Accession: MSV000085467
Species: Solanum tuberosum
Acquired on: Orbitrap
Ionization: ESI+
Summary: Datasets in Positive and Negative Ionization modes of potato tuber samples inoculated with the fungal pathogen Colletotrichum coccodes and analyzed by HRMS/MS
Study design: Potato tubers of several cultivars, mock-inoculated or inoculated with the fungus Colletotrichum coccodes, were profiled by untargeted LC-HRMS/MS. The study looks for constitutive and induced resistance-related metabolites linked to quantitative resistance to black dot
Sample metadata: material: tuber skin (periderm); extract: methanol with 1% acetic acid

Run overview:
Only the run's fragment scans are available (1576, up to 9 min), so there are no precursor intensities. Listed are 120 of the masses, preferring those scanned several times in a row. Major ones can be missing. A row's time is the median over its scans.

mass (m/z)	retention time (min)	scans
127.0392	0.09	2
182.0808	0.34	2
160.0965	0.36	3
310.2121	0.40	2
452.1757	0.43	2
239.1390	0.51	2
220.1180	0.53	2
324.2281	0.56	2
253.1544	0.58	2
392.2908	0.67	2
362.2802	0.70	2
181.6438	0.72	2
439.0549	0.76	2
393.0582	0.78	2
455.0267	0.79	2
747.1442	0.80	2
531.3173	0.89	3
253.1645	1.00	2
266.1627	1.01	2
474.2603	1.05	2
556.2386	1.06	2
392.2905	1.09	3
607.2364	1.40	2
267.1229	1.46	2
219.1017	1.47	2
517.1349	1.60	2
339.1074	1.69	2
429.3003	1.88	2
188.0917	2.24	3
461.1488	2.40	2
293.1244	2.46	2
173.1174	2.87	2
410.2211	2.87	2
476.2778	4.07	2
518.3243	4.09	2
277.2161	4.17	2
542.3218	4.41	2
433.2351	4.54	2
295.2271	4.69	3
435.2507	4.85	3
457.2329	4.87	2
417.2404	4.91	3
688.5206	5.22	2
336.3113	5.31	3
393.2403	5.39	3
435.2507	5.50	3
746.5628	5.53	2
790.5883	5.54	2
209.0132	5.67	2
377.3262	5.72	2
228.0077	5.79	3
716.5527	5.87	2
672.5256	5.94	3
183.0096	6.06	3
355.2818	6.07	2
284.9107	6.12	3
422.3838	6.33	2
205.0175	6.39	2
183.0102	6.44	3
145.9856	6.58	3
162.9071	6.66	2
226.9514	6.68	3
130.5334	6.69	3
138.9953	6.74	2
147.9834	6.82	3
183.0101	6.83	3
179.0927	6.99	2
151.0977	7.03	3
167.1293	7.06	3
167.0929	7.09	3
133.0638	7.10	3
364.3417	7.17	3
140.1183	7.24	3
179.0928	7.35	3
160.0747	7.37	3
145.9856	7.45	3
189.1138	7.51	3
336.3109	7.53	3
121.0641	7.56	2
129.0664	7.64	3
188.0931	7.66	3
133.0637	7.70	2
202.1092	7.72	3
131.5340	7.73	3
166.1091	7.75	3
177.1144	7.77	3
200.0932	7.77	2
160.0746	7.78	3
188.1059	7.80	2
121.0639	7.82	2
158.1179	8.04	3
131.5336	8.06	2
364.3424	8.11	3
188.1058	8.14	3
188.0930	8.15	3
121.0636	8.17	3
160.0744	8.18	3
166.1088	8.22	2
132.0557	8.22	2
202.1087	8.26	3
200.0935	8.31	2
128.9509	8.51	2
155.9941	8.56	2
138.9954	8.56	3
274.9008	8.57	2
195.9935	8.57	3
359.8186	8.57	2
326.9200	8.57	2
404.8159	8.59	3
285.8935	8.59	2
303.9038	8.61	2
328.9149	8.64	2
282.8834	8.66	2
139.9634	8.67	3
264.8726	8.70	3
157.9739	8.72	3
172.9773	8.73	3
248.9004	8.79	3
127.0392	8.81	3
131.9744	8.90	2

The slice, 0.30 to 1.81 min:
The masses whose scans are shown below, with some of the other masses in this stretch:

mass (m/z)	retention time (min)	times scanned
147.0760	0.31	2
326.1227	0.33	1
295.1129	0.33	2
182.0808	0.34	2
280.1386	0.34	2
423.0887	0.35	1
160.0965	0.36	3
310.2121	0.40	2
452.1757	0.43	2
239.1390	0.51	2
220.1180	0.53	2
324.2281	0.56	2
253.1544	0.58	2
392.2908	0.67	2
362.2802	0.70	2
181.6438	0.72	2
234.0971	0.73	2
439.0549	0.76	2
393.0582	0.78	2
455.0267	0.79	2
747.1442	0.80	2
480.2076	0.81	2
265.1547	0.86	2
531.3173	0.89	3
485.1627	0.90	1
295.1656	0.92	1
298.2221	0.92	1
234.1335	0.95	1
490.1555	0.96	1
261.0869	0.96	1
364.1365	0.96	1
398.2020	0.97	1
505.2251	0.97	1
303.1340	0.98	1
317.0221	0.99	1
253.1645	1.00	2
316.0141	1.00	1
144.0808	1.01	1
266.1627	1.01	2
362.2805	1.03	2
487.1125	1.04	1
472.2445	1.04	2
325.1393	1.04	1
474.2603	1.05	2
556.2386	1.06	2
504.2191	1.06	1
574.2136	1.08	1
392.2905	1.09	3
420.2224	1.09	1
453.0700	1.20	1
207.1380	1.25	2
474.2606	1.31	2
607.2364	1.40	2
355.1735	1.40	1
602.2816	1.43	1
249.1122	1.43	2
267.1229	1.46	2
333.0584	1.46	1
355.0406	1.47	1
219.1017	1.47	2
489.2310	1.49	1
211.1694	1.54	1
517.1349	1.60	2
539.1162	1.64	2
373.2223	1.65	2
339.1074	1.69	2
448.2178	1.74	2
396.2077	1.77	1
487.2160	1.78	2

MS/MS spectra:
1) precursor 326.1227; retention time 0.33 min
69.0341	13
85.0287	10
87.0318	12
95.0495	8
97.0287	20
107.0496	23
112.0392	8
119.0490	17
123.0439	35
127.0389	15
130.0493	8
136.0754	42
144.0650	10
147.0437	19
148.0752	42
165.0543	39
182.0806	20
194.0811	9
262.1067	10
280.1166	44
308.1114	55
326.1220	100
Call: Ion formula C15H20NO7+; adduct and structure open. Estimated probability 1.00.
Assigned peaks: 69.0341 = C4H5O+; 85.0287 = C4H5O2+; 95.0495 = C6H7O+; 97.0287 = C5H5O2+; 107.0496 = C7H7O+; 112.0392 = C5H6NO2+; 119.0490 = C8H7O+; 123.0439 = C7H7O2+; 127.0389 = C6H7O3+; 130.0493 = C5H8NO3+; 136.0754 = C8H10NO+; 144.0650 = C6H10NO3+; 147.0437 = C9H7O2+; 148.0752 = C9H10NO+; 165.0543 = C9H9O3+; 182.0806 = C9H12NO3+; 194.0811 = C10H12NO3+; 262.1067 = C14H16NO4+; 326.1220 = C15H20NO7+ precursor

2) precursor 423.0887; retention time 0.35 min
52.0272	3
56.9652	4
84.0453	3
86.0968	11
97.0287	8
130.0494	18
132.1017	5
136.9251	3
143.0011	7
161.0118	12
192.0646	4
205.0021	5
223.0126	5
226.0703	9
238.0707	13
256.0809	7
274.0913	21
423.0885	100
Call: Low-mass fragments fit 130.0494 C5H8NO3+, 97.0287 C5H5O2+, 86.0968 C5H12N+, 84.0453 C4H6NO+. Often a marker: 86.0968 (leucine or isoleucine immonium), 84.0453 (glutamate or glutamine fragment); isomers are possible. Candidate ion formulas, none certain: C15H23N2O8S2+ 0.24. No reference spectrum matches.

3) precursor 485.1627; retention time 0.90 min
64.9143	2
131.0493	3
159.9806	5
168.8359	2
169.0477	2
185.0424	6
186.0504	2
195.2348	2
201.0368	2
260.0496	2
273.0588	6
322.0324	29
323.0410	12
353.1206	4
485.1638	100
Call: Ion formula C20H30NaO12+; adduct and structure open. Another ion of the same compound would help confirm this.

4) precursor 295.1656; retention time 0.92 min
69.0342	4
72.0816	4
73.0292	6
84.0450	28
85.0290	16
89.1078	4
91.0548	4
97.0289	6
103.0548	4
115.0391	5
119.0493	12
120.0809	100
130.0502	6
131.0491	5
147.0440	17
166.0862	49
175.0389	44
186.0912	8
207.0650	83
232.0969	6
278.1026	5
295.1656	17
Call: Likely Sinapoylputrescine, COc1cc(C=CC(=O)NCCCCN)cc(OC)c1O (C15H22N2O4, [M+H]+). Estimated probability 0.72.
Ranked candidates for C15H22N2O4 [M+H]+: 0.72 Sinapoylputrescine, COc1cc(C=CC(=O)NCCCCN)cc(OC)c1O; 0.28 not listed
Assigned peaks: 69.0342 = C4H5O+; 73.0292 = C3H5O2+; 84.0450 = C4H6NO+; 85.0290 = C4H5O2+; 89.1078 = C4H13N2+ from *NCCCCN; 91.0548 = C7H7+ benzyl/tropylium; 97.0289 = C5H5O2+; 103.0548 = C8H7+; 115.0391 = C5H7O3+; 119.0493 = C8H7O+; 120.0809 = C8H10N+; 130.0502 = C5H8NO3+; 131.0491 = C9H7O+; 147.0440 = C9H7O2+ coumaroyl acylium; 166.0862 = C9H12NO2+; 186.0912 = C12H12NO+; 207.0650 = C11H11O4+ from *C(=O)C=Cc1cc(OC)c(O)c(OC)c1; 232.0969 = C13H14NO3+; 295.1656 = C15H23N2O4+ precursor

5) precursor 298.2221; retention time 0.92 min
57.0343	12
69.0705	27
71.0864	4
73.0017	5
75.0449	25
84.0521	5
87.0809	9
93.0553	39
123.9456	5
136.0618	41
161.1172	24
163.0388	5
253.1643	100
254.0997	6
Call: Tentative composition C13H32NO6+. Estimated probability 0.53.
Assigned peaks: 57.0343 = C3H5O+; 69.0705 = C5H9+; 71.0864 = C5H11+; 75.0449 = C3H7O2+; 87.0809 = C5H11O+; 93.0553 = C3H9O3+; 161.1172 = C8H17O3+; 253.1643 = C11H25O6+

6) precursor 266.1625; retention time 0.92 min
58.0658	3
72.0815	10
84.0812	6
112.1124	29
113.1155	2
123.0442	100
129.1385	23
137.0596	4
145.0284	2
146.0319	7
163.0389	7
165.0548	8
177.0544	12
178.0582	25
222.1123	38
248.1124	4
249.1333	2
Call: Low-mass fragments fit 129.1385 C7H17N2+, 112.1124 C7H14N+, 84.0812 C5H10N+, 72.0815 C4H10N+. No confident formula. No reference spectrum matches.

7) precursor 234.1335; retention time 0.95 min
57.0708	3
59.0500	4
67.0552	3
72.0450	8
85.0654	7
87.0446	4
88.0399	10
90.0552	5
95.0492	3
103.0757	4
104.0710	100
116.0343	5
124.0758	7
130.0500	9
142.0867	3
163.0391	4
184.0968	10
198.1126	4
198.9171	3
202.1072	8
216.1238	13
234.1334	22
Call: [M+H]+ of C10H19NO5; best candidate, uncertain: Methyl pantothenate, COC(=O)CCNC(=O)C(O)C(C)(C)CO. Estimated probability 0.64. Likely class: Carboxylic acids and derivatives.
Ranked candidates for C10H19NO5 [M+H]+: 0.64 Methyl pantothenate, COC(=O)CCNC(=O)C(O)C(C)(C)CO; 0.36 not listed
Assigned peaks: 59.0500 = C3H7O+; 72.0450 = C3H6NO+; 85.0654 = C5H9O+; 87.0446 = C4H7O2+; 88.0399 = C3H6NO2+; 90.0552 = C3H8NO2+; 104.0710 = C4H10NO2+; 116.0343 = C4H6NO3+; 124.0758 = C7H10NO+; 130.0500 = C5H8NO3+; 184.0968 = C9H14NO3+; 202.1072 = C9H16NO4+; 216.1238 = C10H18NO4+; 234.1334 = C10H20NO5+ precursor

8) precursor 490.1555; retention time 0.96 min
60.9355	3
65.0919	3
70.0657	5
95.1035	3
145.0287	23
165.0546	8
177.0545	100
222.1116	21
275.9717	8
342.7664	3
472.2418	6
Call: Ion C20H28NO13+, likely [M+NH4]+ of C20H24O13; structure open. Estimated probability 0.79.
Ranked candidates for C20H24O13 [M+NH4]+: 0.13 COc1cc(C=CC(=O)OCC2OC(OC(CC(=O)O)C(=O)O)C(O)C(O)C2O)ccc1O (in silico); 0.03 COc1cc(C=CC(=O)OCC2OC(OC(C)(C(=O)O)C(=O)O)C(O)C(O)C2O)ccc1O (in silico); 0.84 not listed
Assigned peaks: 145.0287 = C9H5O2+; 165.0546 = C9H9O3+; 177.0545 = C10H9O3+

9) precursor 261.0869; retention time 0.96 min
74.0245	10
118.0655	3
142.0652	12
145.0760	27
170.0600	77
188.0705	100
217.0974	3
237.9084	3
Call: Likely O=C(O)C1Cc2c([nH]c3ccccc23)C(C(=O)O)N1 (C13H12N2O4, [M+H]+). Estimated probability 0.73.
Ranked candidates for C13H12N2O4 [M+H]+: 0.73 O=C(O)C1Cc2c([nH]c3ccccc23)C(C(=O)O)N1; 0.27 not listed
Assigned peaks: 74.0245 = C2H4NO2+; 142.0652 = C10H8N+; 145.0760 = C9H9N2+; 170.0600 = C11H8NO+; 188.0705 = C11H10NO2+

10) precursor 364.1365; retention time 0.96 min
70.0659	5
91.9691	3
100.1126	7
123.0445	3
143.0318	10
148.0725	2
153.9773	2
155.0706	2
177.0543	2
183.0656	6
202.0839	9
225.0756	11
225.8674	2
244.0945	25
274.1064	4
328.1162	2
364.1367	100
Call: Tentative composition C16H23NNaO7+. Estimated probability 0.70.
Ranked candidates for C16H23NO7 [M+Na]+: 0.19 COc1cc(C=CCNC(C=O)C(O)C(O)C(O)CO)ccc1O; 0.81 not listed
Assigned peaks: 70.0659 = C4H8N+; 100.1126 = C6H14N+; 123.0445 = C7H7O2+; 143.0318 = C4H8NaO4+; 155.0706 = C8H11O3+; 177.0543 = C10H9O3+; 183.0656 = C9H11O4+; 202.0839 = C10H13NNaO2+; 225.0756 = C11H13O5+; 244.0945 = C12H15NNaO3+; 274.1064 = C13H17NNaO4+; 364.1367 = C16H23NNaO7+ precursor

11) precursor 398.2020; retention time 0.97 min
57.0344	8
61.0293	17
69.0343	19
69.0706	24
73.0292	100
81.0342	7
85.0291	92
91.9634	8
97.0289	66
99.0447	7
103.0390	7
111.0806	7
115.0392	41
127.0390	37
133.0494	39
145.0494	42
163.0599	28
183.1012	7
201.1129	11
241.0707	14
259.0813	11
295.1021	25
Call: [M+NH4]+ of C16H28O10; a weak lead is C=C(C)CCOC1OC(COC2OCC(O)C(O)C2O)C(O)C(O)C1O or something close to it. Estimated probability 0.52.
Assigned peaks: 57.0344 = C3H5O+; 61.0293 = C2H5O2+; 69.0343 = C4H5O+; 69.0706 = C5H9+; 73.0292 = C3H5O2+; 81.0342 = C5H5O+; 85.0291 = C4H5O2+; 97.0289 = C5H5O2+; 99.0447 = C5H7O2+; 103.0390 = C4H7O3+; 111.0806 = C7H11O+; 115.0392 = C5H7O3+; 127.0390 = C6H7O3+; 133.0494 = C5H9O4+; 145.0494 = C6H9O4+; 163.0599 = C6H11O5+; 183.1012 = C10H15O3+; 201.1129 = C10H17O4+; 295.1021 = C11H19O9+

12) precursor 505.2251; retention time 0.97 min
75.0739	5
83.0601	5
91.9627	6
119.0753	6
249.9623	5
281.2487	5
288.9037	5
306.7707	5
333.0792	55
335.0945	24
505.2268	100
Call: Tentative composition C21H38NaO12+. Estimated probability 0.72.
Assigned peaks: 281.2487 = C18H33O2+; 333.0792 = C11H18NaO10+; 335.0945 = C11H20NaO10+; 505.2268 = C21H38NaO12+ precursor

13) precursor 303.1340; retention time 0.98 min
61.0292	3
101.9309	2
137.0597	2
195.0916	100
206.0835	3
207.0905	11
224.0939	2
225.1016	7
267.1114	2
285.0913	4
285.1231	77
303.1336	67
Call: [M+H]+ of C16H18N2O4; best candidate, uncertain: Aspergillspin B, OCC(O)C(O)CC(O)c1nccc2c1[nH]c1ccccc12. Estimated probability 0.61.
Ranked candidates for C16H18N2O4 [M+H]+: 0.61 Aspergillspin B, OCC(O)C(O)CC(O)c1nccc2c1[nH]c1ccccc12; 0.39 not listed
Assigned peaks: 195.0916 = C13H11N2+; 225.1016 = C14H13N2O+; 285.1231 = C16H17N2O3+; 303.1336 = C16H19N2O4+ precursor

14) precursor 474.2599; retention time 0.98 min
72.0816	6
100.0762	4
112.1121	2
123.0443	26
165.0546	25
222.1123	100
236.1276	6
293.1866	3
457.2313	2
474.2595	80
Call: Likely Di-dihydrocaffeoyl spermidine, O=C(CCc1ccc(O)c(O)c1)NCCCCNCCCNC(=O)CCc1ccc(O)c(O)c1 (C25H35N3O6, [M+H]+). Estimated probability 0.82.
Ranked candidates for C25H35N3O6 [M+H]+: 0.82 Di-dihydrocaffeoyl spermidine, O=C(CCc1ccc(O)c(O)c1)NCCCCNCCCNC(=O)CCc1ccc(O)c(O)c1; 0.06 NCCCCN(CCCNC(=O)CCc1ccc(O)c(O)c1)C(=O)CCc1ccc(O)c(O)c1; 0.03 NCCCNCCCCN(C(=O)CCc1ccc(O)c(O)c1)C(=O)CCc1ccc(O)c(O)c1; 0.03 NCCCN(CCCCNC(=O)CCc1ccc(O)c(O)c1)C(=O)CCc1ccc(O)c(O)c1; 0.06 not listed
Assigned peaks: 72.0816 = C4H10N+; 100.0762 = C5H10NO+; 123.0443 = C7H7O2+ from *Cc1ccc(O)c(O)c1; 165.0546 = C9H9O3+ from *C(=O)CCc1ccc(O)c(O)c1; 222.1123 = C12H16NO3+ from *CCCNC(=O)CCc1ccc(O)c(O)c1; 236.1276 = C13H18NO3+ from *CCCCNC(=O)CCc1ccc(O)c(O)c1; 474.2595 = C25H36N3O6+ precursor

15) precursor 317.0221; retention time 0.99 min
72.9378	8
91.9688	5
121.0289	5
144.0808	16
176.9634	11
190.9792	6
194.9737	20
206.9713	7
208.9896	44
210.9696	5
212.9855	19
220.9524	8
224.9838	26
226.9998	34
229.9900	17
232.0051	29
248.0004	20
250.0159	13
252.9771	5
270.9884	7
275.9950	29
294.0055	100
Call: Likely iron adduct ion: FeC13H13N2O4+. Estimated probability 0.85.

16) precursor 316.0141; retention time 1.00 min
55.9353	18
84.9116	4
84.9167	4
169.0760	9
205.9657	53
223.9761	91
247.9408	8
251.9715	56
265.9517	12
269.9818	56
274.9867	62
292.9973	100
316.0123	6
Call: Likely inorganic or metal-containing ion. Estimated probability 0.80.

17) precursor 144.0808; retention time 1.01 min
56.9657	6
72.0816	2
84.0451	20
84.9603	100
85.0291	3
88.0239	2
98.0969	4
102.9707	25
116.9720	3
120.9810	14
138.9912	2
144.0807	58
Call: Tentative composition C10H10N+. Much of the strong signal is not assigned to this ion.

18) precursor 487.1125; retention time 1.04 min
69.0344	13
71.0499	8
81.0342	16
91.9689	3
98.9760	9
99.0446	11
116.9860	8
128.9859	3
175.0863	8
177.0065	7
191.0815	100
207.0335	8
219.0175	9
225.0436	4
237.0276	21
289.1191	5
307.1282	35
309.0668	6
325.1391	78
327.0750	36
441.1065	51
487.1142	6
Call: Neutral losses: CH2O2 to 441.1065. Low-mass fragments fit 99.0446 C5H7O2+, 81.0342 C5H5O+, 71.0499 C4H7O+, 69.0344 C4H5O+. Candidate ion formulas, none certain: C18H23N4O10S+ 0.33. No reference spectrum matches.

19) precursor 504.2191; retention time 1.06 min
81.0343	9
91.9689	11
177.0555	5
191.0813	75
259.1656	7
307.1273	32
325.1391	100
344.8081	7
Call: Tentative composition C21H34N3O11+. Another ion of the same compound would help confirm this. Estimated probability 0.87.
Assigned peaks: 81.0343 = C5H5O+; 177.0555 = C10H9O3+; 191.0813 = C10H11N2O2+; 259.1656 = C12H23N2O4+; 325.1391 = C15H21N2O6+

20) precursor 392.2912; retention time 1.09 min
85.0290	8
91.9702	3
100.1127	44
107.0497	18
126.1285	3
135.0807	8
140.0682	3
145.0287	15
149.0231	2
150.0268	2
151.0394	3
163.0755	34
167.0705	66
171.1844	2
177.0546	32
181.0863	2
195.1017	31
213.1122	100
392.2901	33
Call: Ion C22H38N3O3+, likely [M+H]+ of C22H37N3O3; structure open. Estimated probability 0.82.
Ranked candidates for C22H37N3O3 [M+H]+: 0.19 COc1cc(C=CC(=O)N(CCCCN(C)C)CCCCN(C)C)ccc1O (in silico); 0.81 not listed
Assigned peaks: 85.0290 = C4H5O2+; 100.1127 = C6H14N+; 107.0497 = C7H7O+; 135.0807 = C9H11O+; 145.0287 = C9H5O2+; 163.0755 = C10H11O2+; 167.0705 = C9H11O3+; 177.0546 = C10H9O3+; 195.1017 = C11H15O3+; 213.1122 = C9H15N3O3+•; 392.2901 = C22H38N3O3+ precursor

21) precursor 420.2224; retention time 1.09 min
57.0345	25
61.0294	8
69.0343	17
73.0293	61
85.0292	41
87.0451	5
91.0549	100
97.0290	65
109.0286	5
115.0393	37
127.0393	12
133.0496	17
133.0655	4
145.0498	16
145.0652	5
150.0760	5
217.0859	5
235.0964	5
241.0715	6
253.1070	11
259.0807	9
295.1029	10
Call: Ion C19H34NO9+, likely [M+NH4]+ of C19H30O9; structure open. Estimated probability 0.80.
Assigned peaks: 57.0345 = C3H5O+; 61.0294 = C2H5O2+; 69.0343 = C4H5O+; 73.0293 = C3H5O2+; 85.0292 = C4H5O2+; 87.0451 = C4H7O2+; 91.0549 = C7H7+; 97.0290 = C5H5O2+; 109.0286 = C6H5O2+; 115.0393 = C5H7O3+; 127.0393 = C6H7O3+; 133.0496 = C5H9O4+; 133.0655 = C9H9O+; 145.0498 = C6H9O4+; 145.0652 = C10H9O+; 150.0760 = C5H12NO4+; 217.0859 = C13H13O3+; 259.0807 = C11H15O7+; 295.1029 = C11H19O9+

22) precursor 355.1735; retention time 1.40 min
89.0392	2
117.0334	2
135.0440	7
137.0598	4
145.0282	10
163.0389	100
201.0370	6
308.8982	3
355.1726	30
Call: Candidate ion formulas, none certain: C16H28NaO7+ 0.20; C18H27O7+ 0.14. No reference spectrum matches.

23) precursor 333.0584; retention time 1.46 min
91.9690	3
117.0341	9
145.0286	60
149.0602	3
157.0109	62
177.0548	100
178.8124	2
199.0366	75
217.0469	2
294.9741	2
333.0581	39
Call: Likely feruloyl malate, COc1cc(C=CC(=O)OC(CC(=O)O)C(=O)O)ccc1O (C14H14O8, [M+Na]+). Estimated probability 0.83.
Ranked candidates for C14H14O8 [M+Na]+: 0.83 feruloyl malate, COc1cc(C=CC(=O)OC(CC(=O)O)C(=O)O)ccc1O; 0.17 not listed
Assigned peaks: 117.0341 = C8H5O+; 145.0286 = C9H5O2+; 157.0109 = C4H6NaO5+; 177.0548 = C10H9O3+ feruloyl acylium; 199.0366 = C10H8NaO3+; 333.0581 = C14H14NaO8+ precursor

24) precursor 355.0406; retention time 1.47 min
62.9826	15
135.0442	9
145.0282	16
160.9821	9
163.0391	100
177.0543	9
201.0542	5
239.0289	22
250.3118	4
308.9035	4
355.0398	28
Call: Comes out with scan 23, and together they fit one molecule, C14H14O8, as [M+Na]+ there and [M+2Na-H]+ here. Without that clue: Candidate ion formulas, none certain: C13H11N2O10+ 0.74; C16H16ClO5S+ 0.18. Top candidate: [M+H]+ of C13H10N2O10. Assuming C13H11N2O10+: assigned ions: 201.0542 C12H9O3+, 177.0543 C10H9O3+, 163.0391 C9H7O3+, 145.0282 C9H5O2+, 135.0442 C8H7O2+. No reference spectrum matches.

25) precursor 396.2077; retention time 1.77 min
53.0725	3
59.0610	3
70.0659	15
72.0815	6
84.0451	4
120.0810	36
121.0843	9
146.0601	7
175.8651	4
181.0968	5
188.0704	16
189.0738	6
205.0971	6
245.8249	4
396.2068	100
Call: Low-mass fragments fit 120.0810 C8H10N+, 84.0451 C4H6NO+, 72.0815 C4H10N+, 70.0659 C4H8N+, 59.0610 C2H7N2+. Often a marker: 120.0810 (phenylalanine immonium), 70.0659 (proline immonium); isomers are possible. No confident formula. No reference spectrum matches.

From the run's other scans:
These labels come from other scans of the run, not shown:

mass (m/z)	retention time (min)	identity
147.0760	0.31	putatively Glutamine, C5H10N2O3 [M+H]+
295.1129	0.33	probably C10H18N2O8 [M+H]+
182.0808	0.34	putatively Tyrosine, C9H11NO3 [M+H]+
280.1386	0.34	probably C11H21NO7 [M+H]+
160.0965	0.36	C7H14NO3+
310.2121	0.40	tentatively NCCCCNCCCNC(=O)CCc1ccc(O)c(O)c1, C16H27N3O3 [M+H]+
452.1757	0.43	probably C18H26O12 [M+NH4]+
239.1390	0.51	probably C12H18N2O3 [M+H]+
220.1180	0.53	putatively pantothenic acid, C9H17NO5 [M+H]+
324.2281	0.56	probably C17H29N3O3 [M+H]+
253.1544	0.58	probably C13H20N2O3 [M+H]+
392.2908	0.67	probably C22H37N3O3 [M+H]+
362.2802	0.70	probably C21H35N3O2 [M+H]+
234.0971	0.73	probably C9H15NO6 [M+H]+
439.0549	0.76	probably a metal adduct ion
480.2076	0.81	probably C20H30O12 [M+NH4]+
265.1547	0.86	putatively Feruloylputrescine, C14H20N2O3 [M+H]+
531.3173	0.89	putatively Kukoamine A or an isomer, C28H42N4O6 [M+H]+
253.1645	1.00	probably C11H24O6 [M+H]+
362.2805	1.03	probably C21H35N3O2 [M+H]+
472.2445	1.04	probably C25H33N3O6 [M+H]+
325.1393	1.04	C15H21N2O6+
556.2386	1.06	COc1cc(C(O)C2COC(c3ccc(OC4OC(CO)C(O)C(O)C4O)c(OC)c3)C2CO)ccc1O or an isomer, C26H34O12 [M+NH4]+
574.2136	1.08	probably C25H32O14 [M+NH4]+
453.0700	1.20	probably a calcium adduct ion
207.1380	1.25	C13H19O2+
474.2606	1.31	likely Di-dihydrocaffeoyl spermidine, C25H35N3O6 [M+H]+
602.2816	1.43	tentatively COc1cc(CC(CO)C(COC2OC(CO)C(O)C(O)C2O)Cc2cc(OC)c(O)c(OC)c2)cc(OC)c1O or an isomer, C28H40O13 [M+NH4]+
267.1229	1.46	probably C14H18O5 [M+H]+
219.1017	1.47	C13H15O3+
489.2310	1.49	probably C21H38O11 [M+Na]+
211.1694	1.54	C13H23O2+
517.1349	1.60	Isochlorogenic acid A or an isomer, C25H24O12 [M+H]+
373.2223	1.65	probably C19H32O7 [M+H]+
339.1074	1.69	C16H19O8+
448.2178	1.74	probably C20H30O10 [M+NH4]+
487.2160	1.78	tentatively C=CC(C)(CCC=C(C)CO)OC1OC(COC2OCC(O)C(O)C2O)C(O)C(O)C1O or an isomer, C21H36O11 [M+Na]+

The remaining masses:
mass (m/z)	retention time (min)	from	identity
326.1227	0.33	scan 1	C15H20NO7+
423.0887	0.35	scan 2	unknown
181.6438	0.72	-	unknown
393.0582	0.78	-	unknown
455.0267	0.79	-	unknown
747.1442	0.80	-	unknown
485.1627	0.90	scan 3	probably C20H30NaO12+
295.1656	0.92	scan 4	likely Sinapoylputrescine, C15H22N2O4 [M+H]+
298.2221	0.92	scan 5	tentatively C13H32NO6+
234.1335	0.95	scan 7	tentatively Methyl pantothenate, C10H19NO5 [M+H]+
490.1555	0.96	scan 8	probably C20H24O13 [M+NH4]+
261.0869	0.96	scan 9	likely O=C(O)C1Cc2c([nH]c3ccccc23)C(C(=O)O)N1, C13H12N2O4 [M+H]+
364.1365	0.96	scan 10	tentatively C16H23NNaO7+
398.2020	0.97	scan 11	tentatively C=C(C)CCOC1OC(COC2OCC(O)C(O)C2O)C(O)C(O)C1O or an isomer, C16H28O10 [M+NH4]+
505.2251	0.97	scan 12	tentatively C21H38NaO12+
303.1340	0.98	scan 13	tentatively Aspergillspin B, C16H18N2O4 [M+H]+
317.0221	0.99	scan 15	probably an iron adduct ion
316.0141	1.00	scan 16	probably an inorganic or metal-containing ion
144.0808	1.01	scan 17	tentatively C10H10N+ (the spectrum may be mixed)
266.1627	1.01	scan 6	unknown
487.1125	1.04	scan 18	unknown
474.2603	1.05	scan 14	likely Di-dihydrocaffeoyl spermidine, C25H35N3O6 [M+H]+
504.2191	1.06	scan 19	tentatively C21H34N3O11+
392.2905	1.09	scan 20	probably C22H37N3O3 [M+H]+
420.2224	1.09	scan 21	probably C19H30O9 [M+NH4]+
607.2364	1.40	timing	probably [M+Na]+ of the molecule that gives 602.2816 (C28H40O13)
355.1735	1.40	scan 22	unknown
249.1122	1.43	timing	probably [M+H-H2O]+ of the molecule that gives 267.1229 (C14H18O5)
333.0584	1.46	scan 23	likely feruloyl malate, C14H14O8 [M+Na]+
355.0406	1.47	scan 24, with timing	probably [M+2Na-H]+ of the molecule that gives 333.0584 (likely feruloyl malate)
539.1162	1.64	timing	probably [M+Na]+ of the molecule that gives 517.1349 (Isochlorogenic acid A or an isomer)
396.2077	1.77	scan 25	unknown

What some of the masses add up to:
- At 1.43 min, 2 masses probably come from one molecule, tentatively COc1cc(CC(CO)C(COC2OC(CO)C(O)C(O)C2O)Cc2cc(OC)c(O)c(OC)c2)cc(OC)c1O or an isomer (C28H40O13): 602.2816 [M+NH4]+ and 607.2364 [M+Na]+.
- At 1.46 min, 2 masses probably come from one molecule, C14H18O5: 267.1229 [M+H]+ and 249.1122 [M+H-H2O]+.
- At 1.46 min, 2 masses probably come from one molecule, likely feruloyl malate (C14H14O8): 333.0584 [M+Na]+ and 355.0406 [M+2Na-H]+.
- At 1.60 min, 2 masses probably come from one molecule, Isochlorogenic acid A or an isomer (C25H24O12): 517.1349 [M+H]+ and 539.1162 [M+Na]+.